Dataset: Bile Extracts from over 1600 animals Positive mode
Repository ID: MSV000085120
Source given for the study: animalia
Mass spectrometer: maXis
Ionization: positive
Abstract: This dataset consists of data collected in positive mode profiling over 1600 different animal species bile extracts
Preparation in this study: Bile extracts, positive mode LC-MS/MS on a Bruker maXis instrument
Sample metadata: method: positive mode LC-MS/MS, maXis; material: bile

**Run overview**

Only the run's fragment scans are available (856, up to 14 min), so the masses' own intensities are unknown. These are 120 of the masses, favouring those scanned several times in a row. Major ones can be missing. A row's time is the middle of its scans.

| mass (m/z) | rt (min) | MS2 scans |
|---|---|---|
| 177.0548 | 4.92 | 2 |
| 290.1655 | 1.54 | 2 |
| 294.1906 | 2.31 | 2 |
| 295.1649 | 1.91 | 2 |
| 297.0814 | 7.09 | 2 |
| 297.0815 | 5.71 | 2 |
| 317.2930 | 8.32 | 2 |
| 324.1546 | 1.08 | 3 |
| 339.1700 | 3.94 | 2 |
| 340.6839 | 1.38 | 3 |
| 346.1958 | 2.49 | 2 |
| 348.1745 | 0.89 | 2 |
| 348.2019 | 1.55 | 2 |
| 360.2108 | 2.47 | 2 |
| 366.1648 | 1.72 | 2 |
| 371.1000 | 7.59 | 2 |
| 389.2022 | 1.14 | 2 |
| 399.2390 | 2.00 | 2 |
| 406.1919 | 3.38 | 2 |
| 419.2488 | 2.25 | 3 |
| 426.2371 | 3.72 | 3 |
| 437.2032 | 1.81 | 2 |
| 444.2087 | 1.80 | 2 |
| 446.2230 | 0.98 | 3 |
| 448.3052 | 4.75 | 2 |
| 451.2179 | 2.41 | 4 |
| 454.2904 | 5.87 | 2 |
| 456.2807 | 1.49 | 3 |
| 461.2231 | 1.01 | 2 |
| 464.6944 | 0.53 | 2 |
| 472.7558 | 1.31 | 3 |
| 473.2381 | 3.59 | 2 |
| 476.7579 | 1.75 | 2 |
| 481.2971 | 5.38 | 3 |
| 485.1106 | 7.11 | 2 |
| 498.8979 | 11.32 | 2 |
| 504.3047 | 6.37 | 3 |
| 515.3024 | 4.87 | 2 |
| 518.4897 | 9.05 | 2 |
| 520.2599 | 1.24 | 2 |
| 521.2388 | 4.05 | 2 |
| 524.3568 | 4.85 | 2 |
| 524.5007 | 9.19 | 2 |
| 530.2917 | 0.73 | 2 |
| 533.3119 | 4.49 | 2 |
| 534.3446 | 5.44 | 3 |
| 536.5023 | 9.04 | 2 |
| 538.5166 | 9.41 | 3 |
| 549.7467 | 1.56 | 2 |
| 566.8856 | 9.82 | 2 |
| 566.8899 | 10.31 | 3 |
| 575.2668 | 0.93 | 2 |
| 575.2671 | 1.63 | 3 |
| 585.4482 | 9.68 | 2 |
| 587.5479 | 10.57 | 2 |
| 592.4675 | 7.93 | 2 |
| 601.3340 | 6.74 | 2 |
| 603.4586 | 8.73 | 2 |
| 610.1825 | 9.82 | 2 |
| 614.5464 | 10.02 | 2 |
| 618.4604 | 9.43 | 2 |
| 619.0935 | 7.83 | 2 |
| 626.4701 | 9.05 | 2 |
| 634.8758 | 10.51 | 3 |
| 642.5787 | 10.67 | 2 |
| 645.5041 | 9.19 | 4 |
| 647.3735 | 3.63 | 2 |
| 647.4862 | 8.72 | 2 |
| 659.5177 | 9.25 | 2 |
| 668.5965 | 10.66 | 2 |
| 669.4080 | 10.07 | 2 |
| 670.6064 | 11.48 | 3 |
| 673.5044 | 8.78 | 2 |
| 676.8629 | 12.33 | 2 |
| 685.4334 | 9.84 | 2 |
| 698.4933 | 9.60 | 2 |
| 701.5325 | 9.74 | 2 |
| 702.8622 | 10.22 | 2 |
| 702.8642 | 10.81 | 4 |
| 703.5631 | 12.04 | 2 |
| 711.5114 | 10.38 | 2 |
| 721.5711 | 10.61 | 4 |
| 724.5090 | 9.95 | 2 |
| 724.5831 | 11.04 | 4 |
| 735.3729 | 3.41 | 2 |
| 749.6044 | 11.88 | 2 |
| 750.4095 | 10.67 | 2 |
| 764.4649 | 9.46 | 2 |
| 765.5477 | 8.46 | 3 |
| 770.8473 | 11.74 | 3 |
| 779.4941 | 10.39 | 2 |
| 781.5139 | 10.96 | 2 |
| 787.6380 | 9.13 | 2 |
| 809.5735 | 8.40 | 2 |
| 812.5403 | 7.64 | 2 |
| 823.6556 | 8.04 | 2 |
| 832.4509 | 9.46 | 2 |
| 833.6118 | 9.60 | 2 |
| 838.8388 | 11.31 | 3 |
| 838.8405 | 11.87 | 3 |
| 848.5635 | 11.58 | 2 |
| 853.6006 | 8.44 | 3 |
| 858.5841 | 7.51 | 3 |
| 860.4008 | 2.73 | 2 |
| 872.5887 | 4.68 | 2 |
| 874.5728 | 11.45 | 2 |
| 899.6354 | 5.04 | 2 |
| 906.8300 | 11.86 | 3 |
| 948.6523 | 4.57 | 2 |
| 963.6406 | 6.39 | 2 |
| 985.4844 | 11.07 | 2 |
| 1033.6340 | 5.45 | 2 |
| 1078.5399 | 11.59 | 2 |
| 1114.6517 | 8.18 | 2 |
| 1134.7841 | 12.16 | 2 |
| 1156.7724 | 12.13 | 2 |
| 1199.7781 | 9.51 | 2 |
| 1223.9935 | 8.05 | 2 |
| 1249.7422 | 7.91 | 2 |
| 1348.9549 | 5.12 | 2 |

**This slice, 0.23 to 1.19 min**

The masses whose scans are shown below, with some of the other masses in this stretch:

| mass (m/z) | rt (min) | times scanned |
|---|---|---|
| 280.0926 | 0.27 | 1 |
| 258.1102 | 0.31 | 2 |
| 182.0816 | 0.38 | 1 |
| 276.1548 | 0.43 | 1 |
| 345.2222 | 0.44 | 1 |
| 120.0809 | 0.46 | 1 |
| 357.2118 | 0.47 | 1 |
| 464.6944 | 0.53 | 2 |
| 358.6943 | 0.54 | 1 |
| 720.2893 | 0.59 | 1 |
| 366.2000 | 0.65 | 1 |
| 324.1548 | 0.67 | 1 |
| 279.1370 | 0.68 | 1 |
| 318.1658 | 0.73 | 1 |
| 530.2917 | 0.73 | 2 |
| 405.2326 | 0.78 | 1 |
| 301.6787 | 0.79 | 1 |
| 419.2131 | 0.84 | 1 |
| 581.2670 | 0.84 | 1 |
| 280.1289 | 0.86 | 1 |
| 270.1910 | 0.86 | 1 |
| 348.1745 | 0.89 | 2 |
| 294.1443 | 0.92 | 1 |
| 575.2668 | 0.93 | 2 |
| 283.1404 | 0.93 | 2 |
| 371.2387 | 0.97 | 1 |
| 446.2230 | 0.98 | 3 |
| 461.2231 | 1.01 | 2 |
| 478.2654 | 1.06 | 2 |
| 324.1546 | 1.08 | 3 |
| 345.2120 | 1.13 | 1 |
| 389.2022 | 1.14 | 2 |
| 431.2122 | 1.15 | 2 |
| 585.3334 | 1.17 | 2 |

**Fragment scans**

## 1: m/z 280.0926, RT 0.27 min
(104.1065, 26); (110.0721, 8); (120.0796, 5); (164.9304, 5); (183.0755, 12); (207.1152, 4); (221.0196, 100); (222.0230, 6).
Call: [M+Na]+ of C8H20NO6P; best candidate, uncertain: Glycero-3-phosphocholine, C[N+](C)(C)CCOP(=O)([O-])OCC(O)CO. Confidence 0.58. Class: Glycerophospholipids.
Ranked candidates for C8H20NO6P [M+Na]+: Glycero-3-phosphocholine, C[N+](C)(C)CCOP(=O)([O-])OCC(O)CO, p=0.58; beta-glycerylphosphocholine, C[N+](C)(C)CCOP(=O)([O-])OC(CO)CO, p=0.16; none of these, p=0.26
Peaks: 104.1065 C5H14NO+; 120.0796 C8H10N+; 221.0196 C5H11NaO6P+ (loss of C3H9N)

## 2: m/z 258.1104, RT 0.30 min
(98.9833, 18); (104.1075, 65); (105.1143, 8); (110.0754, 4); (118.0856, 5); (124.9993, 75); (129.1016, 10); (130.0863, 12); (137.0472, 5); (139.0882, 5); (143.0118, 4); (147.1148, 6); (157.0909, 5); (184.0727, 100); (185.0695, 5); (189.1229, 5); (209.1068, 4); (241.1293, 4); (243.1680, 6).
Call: Comes out with scan 1, and together they fit one molecule, C8H20NO6P, as [M+Na]+ there and [M+H]+ here. The ion is then C8H21NO6P+.
Peaks: 98.9833 H4O4P+; 104.1075 C5H14NO+; 118.0856 C5H12NO2+; 124.9993 C2H6O4P+; 130.0863 C6H12NO2+; 184.0727 C5H15NO4P+ (loss of C3H6O2)

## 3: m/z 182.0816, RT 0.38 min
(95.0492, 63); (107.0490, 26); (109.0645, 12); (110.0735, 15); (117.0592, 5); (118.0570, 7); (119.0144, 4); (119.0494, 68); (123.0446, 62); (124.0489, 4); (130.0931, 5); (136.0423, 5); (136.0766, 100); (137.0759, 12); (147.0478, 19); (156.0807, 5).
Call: Best structure, with high confidence: Tyrosine, NC(Cc1ccc(O)cc1)C(=O)O (C9H11NO3, [M+H]+). Confidence 0.95. Class: Carboxylic acids and derivatives.
Ranked candidates for C9H11NO3 [M+H]+: Tyrosine, NC(Cc1ccc(O)cc1)C(=O)O, p=0.95; none of these, p=0.05
Peaks: 95.0492 C6H7O+ from *c1ccc(O)cc1; 107.0490 C7H7O+ hydroxybenzyl; 109.0645 C7H9O+ from *Cc1ccc(O)cc1; 119.0494 C8H7O+ (loss of CH5NO2); 123.0446 C7H7O2+ (loss of C2H5NO); 136.0766 C8H10NO+ tyrosine immonium

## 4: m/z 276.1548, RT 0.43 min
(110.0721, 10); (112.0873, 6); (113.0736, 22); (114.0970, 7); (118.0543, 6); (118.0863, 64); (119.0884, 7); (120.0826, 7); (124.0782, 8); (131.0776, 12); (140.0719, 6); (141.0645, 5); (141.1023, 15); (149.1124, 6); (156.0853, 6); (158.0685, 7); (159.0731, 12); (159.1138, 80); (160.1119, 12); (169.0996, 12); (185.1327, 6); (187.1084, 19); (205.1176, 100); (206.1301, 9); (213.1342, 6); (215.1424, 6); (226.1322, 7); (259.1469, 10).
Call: Likely formula C11H21N3O5 ([M+H]+, ion C11H22N3O5+). Confidence 0.82.
Ranked candidates for C11H21N3O5 [M+H]+: Ala-Ser-Val, CC(N)C(=O)NC(CO)C(=O)NC(C(=O)O)C(C)C, p=0.15; none of these, p=0.85
Peaks: 110.0721 C5H8N3+; 112.0873 C5H10N3+; 118.0863 C5H12NO2+; 141.0645 C6H9N2O2+; 141.1023 C7H13N2O+; 159.1138 C7H15N2O2+; 187.1084 C8H15N2O3+ (loss of C3H7NO2); 205.1176 C8H17N2O4+ (loss of C3H5NO)

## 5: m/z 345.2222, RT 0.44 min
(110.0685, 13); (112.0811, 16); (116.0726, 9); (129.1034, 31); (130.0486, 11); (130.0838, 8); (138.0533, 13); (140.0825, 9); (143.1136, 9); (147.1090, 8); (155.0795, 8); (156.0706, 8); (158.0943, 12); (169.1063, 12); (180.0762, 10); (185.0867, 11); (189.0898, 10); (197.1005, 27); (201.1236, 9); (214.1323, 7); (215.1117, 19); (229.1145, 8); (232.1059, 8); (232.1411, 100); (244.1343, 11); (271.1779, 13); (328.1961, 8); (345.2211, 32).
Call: [M+H]+ of C14H28N6O4; a weak lead is Ile-Gly-Arg, CCC(C)C(N)C(=O)NCC(=O)NC(CCCN=C(N)N)C(=O)O or something close to it. Confidence 0.50.
Ranked candidates for C14H28N6O4 [M+H]+: Ile-Gly-Arg, CCC(C)C(N)C(=O)NCC(=O)NC(CCCN=C(N)N)C(=O)O, p=0.34; Ile-Arg-Gly, CCC(C)C(N)C(=O)NC(CCCN=C(N)N)C(=O)NCC(=O)O, p=0.07; Gly-Ile-Arg, CCC(C)C(NC(=O)CN)C(=O)NC(CCCN=C(N)N)C(=O)O, p=0.06; leucylglycylarginine, CC(C)CC(N)C(=O)NCC(=O)NC(CCCN=C(N)N)C(=O)O, p=0.05; Gly-Arg-Leu, CC(C)CC(NC(=O)C(CCCN=C(N)N)NC(=O)CN)C(=O)O, p=0.04; none of these, p=0.44
Peaks: 129.1034 C6H13N2O+; 140.0825 C6H10N3O+; 180.0762 C8H10N3O2+; 201.1236 C9H17N2O3+; 214.1323 C13H16N3+; 232.1411 C8H18N5O3+; 328.1961 C14H26N5O4+ (loss of NH3); 345.2211 C14H29N6O4+ (precursor)

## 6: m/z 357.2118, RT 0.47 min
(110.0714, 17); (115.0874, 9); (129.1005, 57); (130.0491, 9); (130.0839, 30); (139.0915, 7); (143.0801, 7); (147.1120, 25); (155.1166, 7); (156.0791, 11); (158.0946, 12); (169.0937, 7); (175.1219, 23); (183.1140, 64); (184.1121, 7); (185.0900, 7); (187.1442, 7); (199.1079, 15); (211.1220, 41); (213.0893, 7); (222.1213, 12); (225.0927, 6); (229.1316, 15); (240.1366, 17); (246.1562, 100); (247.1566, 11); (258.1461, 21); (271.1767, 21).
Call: Ion formula probably C16H29N4O5+. This spectrum alone may not be enough to confirm it. Confidence 0.82.
Ranked candidates for C16H28N4O5 [M+H]+: CCC(C)C(NC(=O)C1CCCN1C(=O)CNC(=O)C(C)N)C(=O)O, p=0.17; none of these, p=0.83
Peaks: 110.0714 C5H8N3+; 115.0874 C5H11N2O+; 130.0491 C5H8NO3+; 143.0801 C6H11N2O2+; 147.1120 C6H15N2O2+; 155.1166 C8H15N2O+; 175.1219 C11H15N2+; 183.1140 C9H15N2O2+; 184.1121 C13H14N+; 187.1442 C9H19N2O2+; 199.1079 C9H15N2O3+; 211.1220 C14H15N2+; 213.0893 C14H13O2+; 229.1316 C14H17N2O+; 271.1767 C12H23N4O3+ (loss of C4H6O2)

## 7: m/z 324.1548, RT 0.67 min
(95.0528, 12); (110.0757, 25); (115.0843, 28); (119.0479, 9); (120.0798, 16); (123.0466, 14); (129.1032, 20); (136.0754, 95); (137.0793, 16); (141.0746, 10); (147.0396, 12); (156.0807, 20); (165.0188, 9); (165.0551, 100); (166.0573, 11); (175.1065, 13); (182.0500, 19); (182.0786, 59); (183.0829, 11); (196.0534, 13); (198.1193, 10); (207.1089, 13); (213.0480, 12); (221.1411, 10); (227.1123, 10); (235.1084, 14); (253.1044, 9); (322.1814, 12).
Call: Likely formula C15H21N3O5 ([M+H]+, ion C15H22N3O5+). Confidence 0.79.
Ranked candidates for C15H21N3O5 [M+H]+: Ala-Ala-Tyr, CC(N)C(=O)NC(C)C(=O)NC(Cc1ccc(O)cc1)C(=O)O, p=0.20; Ala-Tyr-Ala, CC(N)C(=O)NC(Cc1ccc(O)cc1)C(=O)NC(C)C(=O)O, p=0.04; none of these, p=0.76
Peaks: 120.0798 C8H10N+; 129.1032 C6H13N2O+; 136.0754 C8H10NO+; 147.0396 C4H7N2O4+; 156.0807 C11H10N+; 165.0188 C8H5O4+; 165.0551 C9H9O3+; 175.1065 C7H15N2O3+; 235.1084 C12H15N2O3+ (loss of C3H7NO2)

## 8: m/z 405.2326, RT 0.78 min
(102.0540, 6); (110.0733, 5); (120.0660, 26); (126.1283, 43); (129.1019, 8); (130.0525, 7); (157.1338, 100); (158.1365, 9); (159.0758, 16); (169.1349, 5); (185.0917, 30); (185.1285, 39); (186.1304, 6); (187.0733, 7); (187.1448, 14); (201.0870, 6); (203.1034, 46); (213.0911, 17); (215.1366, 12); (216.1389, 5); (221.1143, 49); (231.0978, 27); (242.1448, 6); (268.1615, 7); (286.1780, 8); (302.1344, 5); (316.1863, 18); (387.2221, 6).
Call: Likely formula C17H32N4O7 ([M+H]+, ion C17H33N4O7+). Confidence 0.84. Class: Polypeptides.
Ranked candidates for C17H32N4O7 [M+H]+: calteridol, CC(O)CN1CCN(CC(=O)O)CCN(CC(=O)O)CCN(CC(=O)O)CC1, p=0.27; CCC(C)C(NC(=O)C(C)N)C(=O)NC(C(=O)NC(C(=O)O)C(C)O)C(C)O (in silico), p=0.04; CC(C)CC(NC(=O)C(C)N)C(=O)NC(C(=O)NC(C(=O)O)C(C)O)C(C)O (in silico), p=0.04; none of these, p=0.65
Peaks: 102.0540 C4H8NO2+; 120.0660 C4H10NO3+; 126.1283 C8H16N+; 129.1019 C6H13N2O+; 157.1338 C8H17N2O+; 159.0758 C6H11N2O3+; 185.0917 C8H13N2O3+; 185.1285 C9H17N2O2+; 187.1448 C9H19N2O2+; 201.0870 C8H13N2O4+; 203.1034 C8H15N2O4+; 213.0911 C14H13O2+; 221.1143 C8H17N2O5+; 231.0978 C9H15N2O5+; 302.1344 C12H20N3O6+; 316.1863 C14H26N3O5+ (loss of C3H7NO2); 387.2221 C17H31N4O6+ (loss of H2O)

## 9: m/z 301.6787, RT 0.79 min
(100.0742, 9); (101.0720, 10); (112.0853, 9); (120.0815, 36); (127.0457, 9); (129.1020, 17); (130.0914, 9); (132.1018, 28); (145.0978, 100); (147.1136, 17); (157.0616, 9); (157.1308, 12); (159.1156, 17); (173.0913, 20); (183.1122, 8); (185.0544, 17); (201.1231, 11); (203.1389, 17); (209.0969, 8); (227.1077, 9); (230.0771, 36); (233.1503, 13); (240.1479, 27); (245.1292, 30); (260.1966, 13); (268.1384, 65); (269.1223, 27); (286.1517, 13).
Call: By mass alone: 101.0720 C4H9N2O+. No formula scored well. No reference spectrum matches.

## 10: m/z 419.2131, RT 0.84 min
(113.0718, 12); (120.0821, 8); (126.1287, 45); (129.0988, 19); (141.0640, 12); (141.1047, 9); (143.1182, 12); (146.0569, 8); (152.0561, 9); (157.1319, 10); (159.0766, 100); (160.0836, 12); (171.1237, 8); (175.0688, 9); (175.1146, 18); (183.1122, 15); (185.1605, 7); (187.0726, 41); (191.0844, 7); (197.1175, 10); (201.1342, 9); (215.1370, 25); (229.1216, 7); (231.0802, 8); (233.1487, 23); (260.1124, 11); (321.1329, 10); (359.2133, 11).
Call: By mass alone: 126.1287 C8H16N+, 113.0718 C5H9N2O+. No formula scored well. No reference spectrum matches.

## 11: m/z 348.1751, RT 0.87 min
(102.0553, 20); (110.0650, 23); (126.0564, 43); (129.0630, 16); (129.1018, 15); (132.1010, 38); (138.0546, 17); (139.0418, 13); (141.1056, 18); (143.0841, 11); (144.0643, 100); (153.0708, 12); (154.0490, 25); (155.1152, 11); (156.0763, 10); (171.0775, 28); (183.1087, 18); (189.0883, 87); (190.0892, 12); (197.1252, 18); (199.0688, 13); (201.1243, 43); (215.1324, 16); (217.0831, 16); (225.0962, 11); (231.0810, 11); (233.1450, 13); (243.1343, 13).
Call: Ion formula probably C14H26N3O7+. Confidence 0.56.
Ranked candidates for C14H25N3O7 [M+H]+: Ser-Glu-Ile, CCC(C)C(NC(=O)C(CCC(=O)O)NC(=O)C(N)CO)C(=O)O, p=0.23; Ser-Glu-Leu, CC(C)CC(NC(=O)C(CCC(=O)O)NC(=O)C(N)CO)C(=O)O, p=0.09; none of these, p=0.68
Peaks: 102.0553 C4H8NO2+; 129.1018 C6H13N2O+; 132.1010 C6H14NO2+; 138.0546 C7H8NO2+; 143.0841 C11H11+; 144.0643 C6H10NO3+; 153.0708 C12H9+; 154.0490 C7H8NO3+; 156.0763 C6H10N3O2+; 171.0775 C7H11N2O3+; 189.0883 C7H13N2O4+; 201.1243 C9H17N2O3+; 217.0831 C8H13N2O5+; 225.0962 C8H17O7+; 243.1343 C11H19N2O4+

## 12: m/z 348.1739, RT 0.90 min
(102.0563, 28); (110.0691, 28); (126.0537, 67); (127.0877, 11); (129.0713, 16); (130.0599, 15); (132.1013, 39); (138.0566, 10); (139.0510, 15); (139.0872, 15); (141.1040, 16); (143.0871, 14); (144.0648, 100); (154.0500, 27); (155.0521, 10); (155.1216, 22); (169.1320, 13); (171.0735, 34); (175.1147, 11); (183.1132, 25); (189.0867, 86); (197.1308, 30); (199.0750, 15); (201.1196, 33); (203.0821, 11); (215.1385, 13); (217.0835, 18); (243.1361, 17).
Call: Likely formula C14H25N3O7 ([M+H]+, ion C14H26N3O7+). A better scan would help confirm this. Confidence 0.86.
Ranked candidates for C14H25N3O7 [M+H]+: Ser-Glu-Leu, CC(C)CC(NC(=O)C(CCC(=O)O)NC(=O)C(N)CO)C(=O)O, p=0.10; Ser-Glu-Ile, CCC(C)C(NC(=O)C(CCC(=O)O)NC(=O)C(N)CO)C(=O)O, p=0.08; none of these, p=0.82
Peaks: 126.0537 C6H8NO2+; 127.0877 C6H11N2O+; 130.0599 C4H8N3O2+; 132.1013 C6H14NO2+; 139.0510 C6H7N2O2+; 139.0872 C7H11N2O+; 144.0648 C6H10NO3+; 154.0500 C7H8NO3+; 169.1320 C9H17N2O+; 183.1132 C9H15N2O2+; 189.0867 C7H13N2O4+; 199.0750 C13H11O2+; 203.0821 C11H11N2O2+; 215.1385 C10H19N2O3+; 217.0835 C8H13N2O5+

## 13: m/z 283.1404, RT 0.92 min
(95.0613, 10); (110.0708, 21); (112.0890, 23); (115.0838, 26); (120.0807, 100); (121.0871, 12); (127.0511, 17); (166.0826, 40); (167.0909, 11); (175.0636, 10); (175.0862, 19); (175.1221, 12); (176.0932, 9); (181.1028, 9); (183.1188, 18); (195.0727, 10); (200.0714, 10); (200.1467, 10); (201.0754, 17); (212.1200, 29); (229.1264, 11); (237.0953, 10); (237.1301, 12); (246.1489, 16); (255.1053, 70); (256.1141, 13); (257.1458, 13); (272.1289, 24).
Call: Precursor loses C6H10O5 to 121.0871. By mass alone: 120.0807 C8H10N+, 95.0613 C5H7N2+. No formula scored well. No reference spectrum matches.

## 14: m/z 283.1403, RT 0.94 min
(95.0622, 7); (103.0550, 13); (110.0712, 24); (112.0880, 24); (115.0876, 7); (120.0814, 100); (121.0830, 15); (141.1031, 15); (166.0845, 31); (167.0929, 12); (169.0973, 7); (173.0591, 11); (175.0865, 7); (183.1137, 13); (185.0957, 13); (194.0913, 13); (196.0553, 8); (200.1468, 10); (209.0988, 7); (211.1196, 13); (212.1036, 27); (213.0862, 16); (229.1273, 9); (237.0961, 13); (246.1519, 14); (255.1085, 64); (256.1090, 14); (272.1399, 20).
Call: Precursor loses C2H4 to 255.1085. By mass alone: 141.1031 C7H13N2O+, 120.0814 C8H10N+, 115.0876 C5H11N2O+, 103.0550 C8H7+. No formula scored well. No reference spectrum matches.

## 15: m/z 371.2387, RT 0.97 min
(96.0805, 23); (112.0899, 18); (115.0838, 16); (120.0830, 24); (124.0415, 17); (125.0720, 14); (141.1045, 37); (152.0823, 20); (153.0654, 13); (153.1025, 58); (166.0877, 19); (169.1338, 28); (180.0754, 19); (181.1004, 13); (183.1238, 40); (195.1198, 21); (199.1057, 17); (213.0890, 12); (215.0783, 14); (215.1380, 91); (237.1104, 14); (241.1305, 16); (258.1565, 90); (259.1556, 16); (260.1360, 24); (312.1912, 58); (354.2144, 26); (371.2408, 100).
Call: Precursor loses NH3 to 354.2144. By mass alone: 125.0720 C6H9N2O+, 96.0805 C6H10N+. Candidate ion formulas, none certain: C16H31N6O4+ 0.16. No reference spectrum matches.

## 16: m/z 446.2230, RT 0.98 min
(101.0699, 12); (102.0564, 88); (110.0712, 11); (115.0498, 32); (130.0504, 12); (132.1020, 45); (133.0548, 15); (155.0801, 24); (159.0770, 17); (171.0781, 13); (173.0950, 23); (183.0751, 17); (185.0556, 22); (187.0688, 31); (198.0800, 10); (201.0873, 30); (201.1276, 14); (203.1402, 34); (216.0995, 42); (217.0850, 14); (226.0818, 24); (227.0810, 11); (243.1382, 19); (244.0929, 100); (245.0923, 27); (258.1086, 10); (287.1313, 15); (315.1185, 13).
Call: Likely formula C18H31N5O8 ([M+H]+, ion C18H32N5O8+). Confidence 0.93.
Ranked candidates for C18H31N5O8 [M+H]+: CC(C)CC(NC(=O)C(C)NC(=O)C(CCC(=O)O)NC(=O)CNC(=O)CN)C(=O)O, p=0.29; none of these, p=0.71
Peaks: 101.0699 C4H9N2O+; 110.0712 C5H8N3+; 115.0498 C4H7N2O2+; 130.0504 C5H8NO3+; 132.1020 C6H14NO2+; 159.0770 C6H11N2O3+; 173.0950 C12H13O+; 185.0556 C7H9N2O4+; 201.0873 C8H13N2O4+; 201.1276 C14H17O+; 203.1402 C9H19N2O3+; 217.0850 C13H13O3+; 226.0818 C9H12N3O4+; 227.0810 C13H11N2O2+; 244.0929 C9H14N3O5+; 245.0923 C13H13N2O3+; 258.1086 C10H16N3O5+; 315.1185 C13H19N2O7+

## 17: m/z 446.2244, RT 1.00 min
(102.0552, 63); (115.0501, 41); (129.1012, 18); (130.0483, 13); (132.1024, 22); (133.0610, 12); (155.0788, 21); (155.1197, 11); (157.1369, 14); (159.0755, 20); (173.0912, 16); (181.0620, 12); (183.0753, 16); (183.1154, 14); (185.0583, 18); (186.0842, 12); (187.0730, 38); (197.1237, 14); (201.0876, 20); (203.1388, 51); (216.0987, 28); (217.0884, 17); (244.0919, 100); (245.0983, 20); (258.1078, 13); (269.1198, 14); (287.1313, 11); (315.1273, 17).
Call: Likely formula C18H31N5O8 ([M+H]+, ion C18H32N5O8+). Confidence 0.93.
Ranked candidates for C18H31N5O8 [M+H]+: CC(C)CC(NC(=O)C(C)NC(=O)C(CCC(=O)O)NC(=O)CNC(=O)CN)C(=O)O, p=0.29; none of these, p=0.71
Peaks: 102.0552 C4H8NO2+; 115.0501 C4H7N2O2+; 129.1012 C6H13N2O+; 132.1024 C6H14NO2+; 133.0610 C4H9N2O3+; 159.0755 C6H11N2O3+; 173.0912 C7H13N2O3+; 181.0620 C8H9N2O3+; 183.0753 C8H11N2O3+; 183.1154 C14H15+; 197.1237 C5H17N4O4+; 201.0876 C8H13N2O4+; 203.1388 C9H19N2O3+; 216.0987 C8H14N3O4+; 244.0919 C9H14N3O5+; 245.0983 C6H17N2O8+; 258.1078 C10H16N3O5+; 315.1273 C12H19N4O6+

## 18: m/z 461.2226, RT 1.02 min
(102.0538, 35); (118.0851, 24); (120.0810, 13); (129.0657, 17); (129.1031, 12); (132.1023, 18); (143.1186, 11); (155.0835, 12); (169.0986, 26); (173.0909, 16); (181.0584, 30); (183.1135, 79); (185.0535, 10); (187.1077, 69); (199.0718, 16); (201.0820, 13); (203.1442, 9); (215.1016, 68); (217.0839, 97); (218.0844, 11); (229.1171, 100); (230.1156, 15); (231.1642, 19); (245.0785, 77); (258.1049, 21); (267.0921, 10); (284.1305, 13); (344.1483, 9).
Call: By mass alone: 143.1186 C7H15N2O+, 129.1031 C6H13N2O+, 120.0810 C8H10N+, 118.0851 C5H12NO2+, 102.0538 C4H8NO2+. No formula scored well. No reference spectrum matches.

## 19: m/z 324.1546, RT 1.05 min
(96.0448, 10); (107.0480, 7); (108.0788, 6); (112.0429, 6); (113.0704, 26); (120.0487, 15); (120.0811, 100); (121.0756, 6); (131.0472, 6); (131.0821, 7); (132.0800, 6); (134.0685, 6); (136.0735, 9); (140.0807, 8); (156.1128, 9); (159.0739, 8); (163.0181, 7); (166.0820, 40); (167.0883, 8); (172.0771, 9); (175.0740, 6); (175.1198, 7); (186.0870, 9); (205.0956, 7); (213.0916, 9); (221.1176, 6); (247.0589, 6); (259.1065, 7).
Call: Likely formula C15H21N3O5 ([M+H]+, ion C15H22N3O5+). Confidence 0.84.
Ranked candidates for C15H21N3O5 [M+H]+: Thr-Gly-Phe, CC(O)C(N)C(=O)NCC(=O)NC(Cc1ccccc1)C(=O)O, p=0.15; Ala-Ser-Phe, CC(N)C(=O)NC(CO)C(=O)NC(Cc1ccccc1)C(=O)O, p=0.14; Gly-Thr-Phe, CC(O)C(NC(=O)CN)C(=O)NC(Cc1ccccc1)C(=O)O, p=0.10; Ser-Ala-Phe, CC(NC(=O)C(N)CO)C(=O)NC(Cc1ccccc1)C(=O)O, p=0.08; Phe-Gly-Thr, CC(O)C(NC(=O)CNC(=O)C(N)Cc1ccccc1)C(=O)O, p=0.04; none of these, p=0.49
Peaks: 96.0448 C5H6NO+; 113.0704 C5H9N2O+; 120.0811 C8H10N+; 121.0756 C7H9N2+; 131.0821 C5H11N2O2+; 132.0800 C9H10N+; 140.0807 C6H10N3O+; 156.1128 C7H14N3O+; 166.0820 C4H12N3O4+; 186.0870 C7H12N3O3+; 205.0956 C11H13N2O2+; 213.0916 C14H13O2+; 221.1176 C13H17O3+; 259.1065 C14H15N2O3+

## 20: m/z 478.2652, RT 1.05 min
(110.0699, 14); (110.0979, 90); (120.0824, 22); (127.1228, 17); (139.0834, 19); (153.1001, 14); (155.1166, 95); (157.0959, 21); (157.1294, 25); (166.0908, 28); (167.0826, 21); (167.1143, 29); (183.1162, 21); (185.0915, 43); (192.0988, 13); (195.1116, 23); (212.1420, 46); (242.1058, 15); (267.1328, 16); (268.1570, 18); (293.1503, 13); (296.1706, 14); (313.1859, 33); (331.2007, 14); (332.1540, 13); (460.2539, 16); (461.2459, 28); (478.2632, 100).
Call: Ion formula probably C23H36N5O6+. Confidence 0.52.
Peaks: 110.0699 C5H8N3+; 127.1228 C7H15N2+; 167.0826 C8H11N2O2+; 167.1143 C4H15N4O3+; 183.1162 C14H15+; 185.0915 C8H13N2O3+; 195.1116 C10H15N2O2+; 212.1420 C15H18N+; 267.1328 C13H19N2O4+; 293.1503 C15H21N2O4+; 296.1706 C13H22N5O3+; 313.1859 C14H25N4O4+; 331.2007 C19H27N2O3+; 332.1540 C12H22N5O6+; 460.2539 C23H34N5O5+ (loss of H2O); 478.2632 C23H36N5O6+ (precursor)

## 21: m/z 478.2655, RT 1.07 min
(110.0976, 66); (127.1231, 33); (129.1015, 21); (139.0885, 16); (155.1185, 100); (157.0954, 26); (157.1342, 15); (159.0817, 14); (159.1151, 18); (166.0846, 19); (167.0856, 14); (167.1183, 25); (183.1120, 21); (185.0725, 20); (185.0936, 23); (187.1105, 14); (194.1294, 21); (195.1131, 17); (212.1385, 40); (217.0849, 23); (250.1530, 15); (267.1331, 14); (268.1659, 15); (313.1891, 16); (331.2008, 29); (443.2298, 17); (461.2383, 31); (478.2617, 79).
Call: Precursor loses NH3 to 461.2383, H2O + NH3 to 443.2298. By mass alone: 157.1342 C8H17N2O+, 155.1185 C8H15N2O+, 127.1231 C7H15N2+, 110.0976 C7H12N+. No formula scored well. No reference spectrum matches.

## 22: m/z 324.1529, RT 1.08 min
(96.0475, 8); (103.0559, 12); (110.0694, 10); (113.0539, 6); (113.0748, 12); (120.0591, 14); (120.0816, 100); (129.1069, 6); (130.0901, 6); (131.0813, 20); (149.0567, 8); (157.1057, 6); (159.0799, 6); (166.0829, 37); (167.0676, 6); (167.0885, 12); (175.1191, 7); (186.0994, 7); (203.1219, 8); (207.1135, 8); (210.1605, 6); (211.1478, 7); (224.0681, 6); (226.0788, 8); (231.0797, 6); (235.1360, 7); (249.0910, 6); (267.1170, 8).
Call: [M+H]+ of C15H21N3O5; a weak lead is Gly-Thr-Phe, CC(O)C(NC(=O)CN)C(=O)NC(Cc1ccccc1)C(=O)O or something close to it. Confidence 0.67. Class: Carboxylic acids and derivatives. A better scan would help confirm this.
Peaks: 120.0816 C8H10N+; 131.0813 C5H11N2O2+; 149.0567 C4H9N2O4+; 159.0799 C11H11O+; 166.0829 C4H12N3O4+; 207.1135 C11H15N2O2+; 210.1605 C11H20N3O+

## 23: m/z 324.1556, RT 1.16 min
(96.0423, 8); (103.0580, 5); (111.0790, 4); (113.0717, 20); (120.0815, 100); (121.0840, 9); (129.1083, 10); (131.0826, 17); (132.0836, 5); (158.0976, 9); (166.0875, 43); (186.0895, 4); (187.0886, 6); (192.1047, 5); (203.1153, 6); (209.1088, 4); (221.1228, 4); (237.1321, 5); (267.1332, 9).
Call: [M+H]+ of C15H21N3O5; a weak lead is Gly-Thr-Phe, CC(O)C(NC(=O)CN)C(=O)NC(Cc1ccccc1)C(=O)O or something close to it. Confidence 0.68. Class: Carboxylic acids and derivatives.
Peaks: 113.0717 C5H9N2O+; 120.0815 C8H10N+; 131.0826 C5H11N2O2+; 209.1088 C14H13N2+; 267.1332 C13H19N2O4+ (loss of C2H3NO)

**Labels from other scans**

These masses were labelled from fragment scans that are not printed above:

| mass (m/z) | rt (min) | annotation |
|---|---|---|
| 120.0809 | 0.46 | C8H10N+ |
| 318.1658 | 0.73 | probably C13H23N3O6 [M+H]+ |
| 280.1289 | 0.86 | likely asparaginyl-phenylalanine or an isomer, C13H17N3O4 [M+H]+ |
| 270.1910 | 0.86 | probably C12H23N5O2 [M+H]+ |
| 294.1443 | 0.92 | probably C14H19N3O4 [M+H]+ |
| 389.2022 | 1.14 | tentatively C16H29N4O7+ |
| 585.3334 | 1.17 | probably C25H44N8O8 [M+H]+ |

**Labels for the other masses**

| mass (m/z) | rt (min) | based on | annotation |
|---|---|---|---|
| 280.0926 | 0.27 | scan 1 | tentatively Glycero-3-phosphocholine, C8H20NO6P [M+Na]+ |
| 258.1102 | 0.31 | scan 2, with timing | probably [M+H]+ of the molecule that gives 280.0926 (tentatively Glycero-3-phosphocholine) |
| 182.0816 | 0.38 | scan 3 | Tyrosine, C9H11NO3 [M+H]+ |
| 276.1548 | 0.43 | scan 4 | probably C11H21N3O5 [M+H]+ |
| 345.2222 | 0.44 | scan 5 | tentatively Ile-Gly-Arg or an isomer, C14H28N6O4 [M+H]+ |
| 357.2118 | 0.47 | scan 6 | tentatively C16H29N4O5+ |
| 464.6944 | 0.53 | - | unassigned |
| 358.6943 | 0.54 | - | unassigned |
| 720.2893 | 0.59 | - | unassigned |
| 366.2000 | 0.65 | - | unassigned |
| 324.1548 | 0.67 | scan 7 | probably C15H21N3O5 [M+H]+ |
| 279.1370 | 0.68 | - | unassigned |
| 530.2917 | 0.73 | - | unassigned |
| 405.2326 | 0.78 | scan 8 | probably C17H32N4O7 [M+H]+ |
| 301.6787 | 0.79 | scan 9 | unassigned |
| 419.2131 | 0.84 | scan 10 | unassigned |
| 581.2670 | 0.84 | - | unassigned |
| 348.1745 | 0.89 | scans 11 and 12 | probably C14H25N3O7 [M+H]+ |
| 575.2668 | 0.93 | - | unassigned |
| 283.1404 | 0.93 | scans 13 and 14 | unassigned |
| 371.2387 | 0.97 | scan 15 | unassigned |
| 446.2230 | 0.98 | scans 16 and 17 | probably C18H31N5O8 [M+H]+ |
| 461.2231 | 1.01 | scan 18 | unassigned |
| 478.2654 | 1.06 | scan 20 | tentatively C23H36N5O6+ |
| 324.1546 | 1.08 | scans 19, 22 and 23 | tentatively Gly-Thr-Phe or an isomer, C15H21N3O5 [M+H]+ |
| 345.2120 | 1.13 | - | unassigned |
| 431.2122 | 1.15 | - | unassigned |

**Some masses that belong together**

- At 0.27 min, 2 masses probably come from one molecule, tentatively Glycero-3-phosphocholine (C8H20NO6P): 280.0926 [M+Na]+ and 258.1102 [M+H]+.